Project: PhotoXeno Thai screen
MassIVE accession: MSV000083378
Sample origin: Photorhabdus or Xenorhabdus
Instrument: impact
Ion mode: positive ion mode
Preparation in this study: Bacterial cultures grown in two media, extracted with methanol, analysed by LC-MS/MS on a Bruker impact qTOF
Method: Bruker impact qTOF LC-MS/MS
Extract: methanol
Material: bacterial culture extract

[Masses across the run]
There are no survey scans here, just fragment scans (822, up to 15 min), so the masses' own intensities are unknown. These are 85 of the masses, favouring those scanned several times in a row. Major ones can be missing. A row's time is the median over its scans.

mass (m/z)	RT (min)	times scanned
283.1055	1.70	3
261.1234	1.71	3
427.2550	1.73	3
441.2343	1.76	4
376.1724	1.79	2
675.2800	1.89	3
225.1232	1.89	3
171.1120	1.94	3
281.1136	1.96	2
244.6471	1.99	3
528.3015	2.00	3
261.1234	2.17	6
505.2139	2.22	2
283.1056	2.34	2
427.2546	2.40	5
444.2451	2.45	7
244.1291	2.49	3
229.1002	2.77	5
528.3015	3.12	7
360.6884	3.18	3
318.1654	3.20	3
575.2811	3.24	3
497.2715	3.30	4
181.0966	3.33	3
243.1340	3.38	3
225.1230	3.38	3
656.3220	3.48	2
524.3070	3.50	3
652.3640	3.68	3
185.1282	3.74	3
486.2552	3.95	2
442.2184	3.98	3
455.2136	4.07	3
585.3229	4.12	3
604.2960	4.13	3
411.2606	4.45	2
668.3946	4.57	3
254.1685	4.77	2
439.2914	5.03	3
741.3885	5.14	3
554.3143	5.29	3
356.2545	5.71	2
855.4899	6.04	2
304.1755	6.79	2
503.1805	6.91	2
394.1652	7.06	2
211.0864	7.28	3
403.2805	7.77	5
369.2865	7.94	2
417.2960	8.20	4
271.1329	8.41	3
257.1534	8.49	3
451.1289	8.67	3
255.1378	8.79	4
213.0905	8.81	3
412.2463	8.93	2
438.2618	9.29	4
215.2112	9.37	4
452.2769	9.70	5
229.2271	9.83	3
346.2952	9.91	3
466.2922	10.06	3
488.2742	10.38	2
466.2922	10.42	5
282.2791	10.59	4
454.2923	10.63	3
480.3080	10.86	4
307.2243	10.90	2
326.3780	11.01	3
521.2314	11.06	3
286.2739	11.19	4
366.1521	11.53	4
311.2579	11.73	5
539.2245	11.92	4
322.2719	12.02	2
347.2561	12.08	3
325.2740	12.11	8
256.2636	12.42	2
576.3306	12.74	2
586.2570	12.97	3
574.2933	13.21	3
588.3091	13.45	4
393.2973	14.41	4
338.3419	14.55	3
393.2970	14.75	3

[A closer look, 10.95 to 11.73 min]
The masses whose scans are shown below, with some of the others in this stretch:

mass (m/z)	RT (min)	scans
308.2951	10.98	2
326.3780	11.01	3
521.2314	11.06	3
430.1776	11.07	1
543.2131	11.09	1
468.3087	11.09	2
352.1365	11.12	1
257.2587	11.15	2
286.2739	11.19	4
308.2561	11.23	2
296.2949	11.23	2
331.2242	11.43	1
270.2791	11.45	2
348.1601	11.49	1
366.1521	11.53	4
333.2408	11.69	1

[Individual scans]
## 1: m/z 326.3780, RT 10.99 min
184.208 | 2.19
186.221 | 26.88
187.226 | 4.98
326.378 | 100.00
[M]+ of C22H48N; a weak lead is Didecyl-dimethylammonium, CCCCCCCCCC[N+](C)(C)CCCCCCCCCC or something close to it. Class: Organonitrogen compounds. This scan alone may not settle the call.
Peak formulas, by exact mass: 186.221 C12H28N+ | 326.378 C22H48N+ (precursor)

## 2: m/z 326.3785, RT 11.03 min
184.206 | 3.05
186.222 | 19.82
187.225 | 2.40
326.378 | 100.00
[M]+ of C22H48N; a weak lead is Didecyl-dimethylammonium, CCCCCCCCCC[N+](C)(C)CCCCCCCCCC or something close to it. This scan alone may not settle the call.
Peak formulas, by exact mass: 184.206 C12H26N+ | 186.222 C12H28N+ | 326.378 C22H48N+ (precursor)

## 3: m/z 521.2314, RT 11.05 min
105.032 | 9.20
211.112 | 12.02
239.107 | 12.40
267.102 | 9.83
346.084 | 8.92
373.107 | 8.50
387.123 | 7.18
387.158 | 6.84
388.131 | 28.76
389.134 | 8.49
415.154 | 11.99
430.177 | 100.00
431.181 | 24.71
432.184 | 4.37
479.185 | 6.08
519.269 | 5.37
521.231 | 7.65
Formula candidates: C34H33O5+, score 0.14. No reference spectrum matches.

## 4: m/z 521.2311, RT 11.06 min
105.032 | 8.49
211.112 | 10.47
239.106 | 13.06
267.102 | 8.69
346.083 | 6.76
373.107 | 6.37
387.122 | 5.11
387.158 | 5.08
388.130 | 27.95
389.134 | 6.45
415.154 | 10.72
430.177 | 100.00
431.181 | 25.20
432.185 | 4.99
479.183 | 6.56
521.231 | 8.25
Formula candidates: C27H37O10+, score 0.13. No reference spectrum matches.

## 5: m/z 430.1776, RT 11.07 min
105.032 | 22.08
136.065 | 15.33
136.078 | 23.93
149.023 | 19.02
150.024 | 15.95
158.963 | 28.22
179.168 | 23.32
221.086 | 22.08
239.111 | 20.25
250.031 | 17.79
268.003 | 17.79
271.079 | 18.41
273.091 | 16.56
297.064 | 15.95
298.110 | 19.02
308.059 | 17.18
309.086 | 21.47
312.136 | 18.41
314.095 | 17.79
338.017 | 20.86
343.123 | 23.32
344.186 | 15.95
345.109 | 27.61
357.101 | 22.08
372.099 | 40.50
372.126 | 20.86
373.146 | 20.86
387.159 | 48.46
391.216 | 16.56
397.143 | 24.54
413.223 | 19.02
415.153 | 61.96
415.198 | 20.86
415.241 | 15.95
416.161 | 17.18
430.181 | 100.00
Formula candidates: C22H28N3O4S+, score 0.19. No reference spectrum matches.

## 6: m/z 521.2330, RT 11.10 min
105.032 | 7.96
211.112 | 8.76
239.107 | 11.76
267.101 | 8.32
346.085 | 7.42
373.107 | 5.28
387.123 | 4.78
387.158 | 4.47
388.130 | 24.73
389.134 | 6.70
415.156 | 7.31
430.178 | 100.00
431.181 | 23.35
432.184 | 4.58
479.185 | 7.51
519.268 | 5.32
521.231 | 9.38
Formula candidates: C25H38NaO10+, score 0.12. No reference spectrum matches.

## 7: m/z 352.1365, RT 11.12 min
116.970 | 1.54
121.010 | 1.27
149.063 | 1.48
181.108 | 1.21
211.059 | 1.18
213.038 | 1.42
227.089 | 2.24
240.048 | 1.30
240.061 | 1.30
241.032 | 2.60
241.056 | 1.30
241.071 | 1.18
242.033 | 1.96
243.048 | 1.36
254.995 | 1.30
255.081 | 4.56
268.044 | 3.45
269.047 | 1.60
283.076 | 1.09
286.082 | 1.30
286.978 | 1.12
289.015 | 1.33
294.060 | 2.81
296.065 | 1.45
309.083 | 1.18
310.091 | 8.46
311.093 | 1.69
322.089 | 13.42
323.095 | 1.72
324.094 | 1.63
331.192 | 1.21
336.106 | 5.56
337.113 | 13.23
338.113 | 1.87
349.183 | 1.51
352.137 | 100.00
Mass differences fit C3H6 to 310.091. Formula candidates: C21H22NO2S+, score 0.21. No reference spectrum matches.

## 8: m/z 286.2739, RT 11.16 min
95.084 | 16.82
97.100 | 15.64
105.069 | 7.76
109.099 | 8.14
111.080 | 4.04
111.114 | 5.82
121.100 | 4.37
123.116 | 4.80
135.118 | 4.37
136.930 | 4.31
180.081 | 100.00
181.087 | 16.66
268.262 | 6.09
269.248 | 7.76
Best ion formula, uncertain: C17H36NO2+. Much of the strong signal is not assigned to this ion.

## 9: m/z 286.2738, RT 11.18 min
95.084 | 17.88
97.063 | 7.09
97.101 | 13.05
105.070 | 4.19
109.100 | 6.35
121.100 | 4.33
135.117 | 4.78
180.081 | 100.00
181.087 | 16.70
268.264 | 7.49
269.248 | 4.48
Best ion formula, uncertain: C17H36NO2+. Much of the strong signal is not assigned to this ion.

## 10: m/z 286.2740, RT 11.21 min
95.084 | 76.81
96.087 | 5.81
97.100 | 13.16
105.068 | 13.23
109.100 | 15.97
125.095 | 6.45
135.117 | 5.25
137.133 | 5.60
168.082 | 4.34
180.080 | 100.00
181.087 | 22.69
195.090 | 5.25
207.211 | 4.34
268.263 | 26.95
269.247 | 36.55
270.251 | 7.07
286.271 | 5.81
Best ion formula, uncertain: C17H36NO2+.
Peak formulas, by exact mass: 95.084 C7H11+ | 97.100 C7H13+ | 105.068 C8H9+ | 109.100 C8H13+ | 125.095 C8H13O+ | 135.117 C10H15+ | 137.133 C10H17+ | 207.211 C15H27+ | 268.263 C17H34NO+ | 269.247 C17H33O2+ | 286.271 C17H36NO2+ (precursor)

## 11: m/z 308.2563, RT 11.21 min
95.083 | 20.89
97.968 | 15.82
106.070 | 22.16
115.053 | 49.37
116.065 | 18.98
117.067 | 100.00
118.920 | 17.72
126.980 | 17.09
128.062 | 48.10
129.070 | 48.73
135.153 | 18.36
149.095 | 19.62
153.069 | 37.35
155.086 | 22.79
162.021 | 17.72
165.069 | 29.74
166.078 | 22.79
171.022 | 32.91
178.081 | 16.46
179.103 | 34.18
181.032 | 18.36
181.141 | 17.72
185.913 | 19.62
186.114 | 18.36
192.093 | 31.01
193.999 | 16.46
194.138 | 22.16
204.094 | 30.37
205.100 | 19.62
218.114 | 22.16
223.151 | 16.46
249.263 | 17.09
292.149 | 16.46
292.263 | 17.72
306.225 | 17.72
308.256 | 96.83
Best ion formula, uncertain: C19H34NO2+. Much of the strong signal is not assigned to this ion.

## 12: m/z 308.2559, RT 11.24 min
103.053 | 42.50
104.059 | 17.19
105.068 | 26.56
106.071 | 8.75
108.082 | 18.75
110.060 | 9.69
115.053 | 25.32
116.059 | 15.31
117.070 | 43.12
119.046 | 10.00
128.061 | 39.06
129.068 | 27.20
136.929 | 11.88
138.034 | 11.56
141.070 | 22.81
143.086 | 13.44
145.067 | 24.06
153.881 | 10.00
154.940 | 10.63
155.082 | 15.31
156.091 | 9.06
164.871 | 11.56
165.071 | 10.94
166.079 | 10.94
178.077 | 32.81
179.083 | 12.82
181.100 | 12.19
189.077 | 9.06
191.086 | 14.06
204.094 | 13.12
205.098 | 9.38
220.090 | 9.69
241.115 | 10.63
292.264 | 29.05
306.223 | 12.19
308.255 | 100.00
[M+H]+ of C19H33NO2; a weak lead is Fingolimod, CCCCCCCCc1ccc(CCC(N)(CO)CO)cc1 or something close to it.

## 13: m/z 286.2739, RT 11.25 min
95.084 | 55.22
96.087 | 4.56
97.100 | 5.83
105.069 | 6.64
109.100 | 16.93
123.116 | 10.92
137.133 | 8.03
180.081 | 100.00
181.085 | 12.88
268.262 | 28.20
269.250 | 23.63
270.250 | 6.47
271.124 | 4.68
Best ion formula, uncertain: C17H36NO2+.

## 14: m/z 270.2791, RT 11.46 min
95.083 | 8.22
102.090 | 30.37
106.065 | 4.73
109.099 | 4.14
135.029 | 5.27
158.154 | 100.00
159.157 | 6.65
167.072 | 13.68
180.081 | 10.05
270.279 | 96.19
Ion C17H36NO+, likely [M+H]+ of C17H35NO; structure open. This scan alone may not settle the call.
Peak formulas, by exact mass: 95.083 C7H11+ | 102.090 C5H12NO+ | 109.099 C8H13+ | 158.154 C9H20NO+ | 270.279 C17H36NO+ (precursor)
Candidates for C17H35NO [M+H]+, with the chance of each: N-octylnonanamide, CCCCCCCCNC(=O)CCCCCCCC, p=0.11 | N-(2-ethylhexyl)-3,5,5-trimethylhexanamide, CCCCC(CC)CNC(=O)CC(C)CC(C)(C)C, p=0.08 | 7-methyl-N-octyloctanamide, CCCCCCCCNC(=O)CCCCCC(C)C, p=0.05 | something else, p=0.76

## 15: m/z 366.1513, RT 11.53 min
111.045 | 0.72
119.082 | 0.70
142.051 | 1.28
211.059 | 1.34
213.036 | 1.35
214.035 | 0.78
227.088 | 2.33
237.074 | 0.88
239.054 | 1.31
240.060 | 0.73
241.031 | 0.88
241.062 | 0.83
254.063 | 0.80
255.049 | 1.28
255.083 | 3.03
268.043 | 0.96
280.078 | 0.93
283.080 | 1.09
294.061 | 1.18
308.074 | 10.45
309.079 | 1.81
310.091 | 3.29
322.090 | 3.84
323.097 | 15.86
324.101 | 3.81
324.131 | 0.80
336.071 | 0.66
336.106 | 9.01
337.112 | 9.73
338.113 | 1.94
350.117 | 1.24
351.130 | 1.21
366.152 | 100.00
Mass differences fit C4H8 to 310.091. Formula candidates: C18H24NO7+, score 0.50. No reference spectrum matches.

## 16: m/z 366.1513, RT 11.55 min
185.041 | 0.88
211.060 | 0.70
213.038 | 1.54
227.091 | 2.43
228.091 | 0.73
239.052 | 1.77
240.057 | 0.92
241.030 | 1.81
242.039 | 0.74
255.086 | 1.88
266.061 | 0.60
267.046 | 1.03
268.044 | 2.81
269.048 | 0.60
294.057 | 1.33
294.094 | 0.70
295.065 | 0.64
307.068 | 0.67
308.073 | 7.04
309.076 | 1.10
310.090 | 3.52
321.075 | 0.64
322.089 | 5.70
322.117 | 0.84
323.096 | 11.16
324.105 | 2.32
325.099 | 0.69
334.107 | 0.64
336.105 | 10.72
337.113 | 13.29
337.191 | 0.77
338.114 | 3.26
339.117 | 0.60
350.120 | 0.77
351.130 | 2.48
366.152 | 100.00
Mass differences fit C3H6 to 324.105, C4H8 to 310.090. Formula candidates: C18H24NO7+, score 0.52. Assuming C18H24NO7+: fragments: 350.120 C17H20NO7+, 336.105 C16H18NO7+, 324.105 C15H18NO7+, 322.089 C15H16NO7+, 310.090 C14H16NO7+, 308.073 C14H14NO7+, 294.094 C14H16NO6+, 294.057 C13H12NO7+, 268.044 C11H10NO7+, 267.046 C12H11O7+, 266.061 C12H12NO6+, 255.086 C12H15O6+, 241.030 C10H9O7+, 239.052 C11H11O6+, 227.091 C11H15O5+, 213.038 C9H9O6+, 211.060 C10H11O5+. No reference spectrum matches.

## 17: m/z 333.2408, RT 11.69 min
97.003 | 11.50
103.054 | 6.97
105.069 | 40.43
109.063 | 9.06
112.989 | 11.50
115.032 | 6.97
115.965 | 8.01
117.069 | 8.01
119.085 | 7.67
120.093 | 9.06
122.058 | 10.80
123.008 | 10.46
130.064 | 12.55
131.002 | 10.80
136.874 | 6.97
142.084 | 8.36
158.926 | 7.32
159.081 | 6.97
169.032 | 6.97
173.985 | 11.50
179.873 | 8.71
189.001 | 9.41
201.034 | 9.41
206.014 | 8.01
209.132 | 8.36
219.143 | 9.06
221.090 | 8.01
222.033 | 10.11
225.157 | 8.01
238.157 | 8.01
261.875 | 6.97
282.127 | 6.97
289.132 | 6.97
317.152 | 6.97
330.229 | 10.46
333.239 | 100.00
Best ion formula, uncertain: C21H33O3+. This scan alone may not settle the call.

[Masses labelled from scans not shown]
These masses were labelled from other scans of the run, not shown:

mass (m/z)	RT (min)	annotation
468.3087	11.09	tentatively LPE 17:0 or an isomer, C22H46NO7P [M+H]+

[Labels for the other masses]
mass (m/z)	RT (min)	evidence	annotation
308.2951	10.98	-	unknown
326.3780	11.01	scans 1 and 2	tentatively Didecyl-dimethylammonium or an isomer, C22H48N [M]+, usually a lab contaminant
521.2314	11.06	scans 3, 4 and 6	unknown
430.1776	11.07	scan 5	unknown
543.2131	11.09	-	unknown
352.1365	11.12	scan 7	unknown
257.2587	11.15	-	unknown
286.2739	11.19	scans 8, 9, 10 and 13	tentatively C17H36NO2+ (the spectrum may be mixed)
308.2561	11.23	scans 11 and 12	tentatively Fingolimod or an isomer, C19H33NO2 [M+H]+
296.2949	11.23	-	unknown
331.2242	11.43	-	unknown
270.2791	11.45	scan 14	probably C17H35NO [M+H]+
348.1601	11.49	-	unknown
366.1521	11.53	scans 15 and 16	unknown
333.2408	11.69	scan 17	tentatively C21H33O3+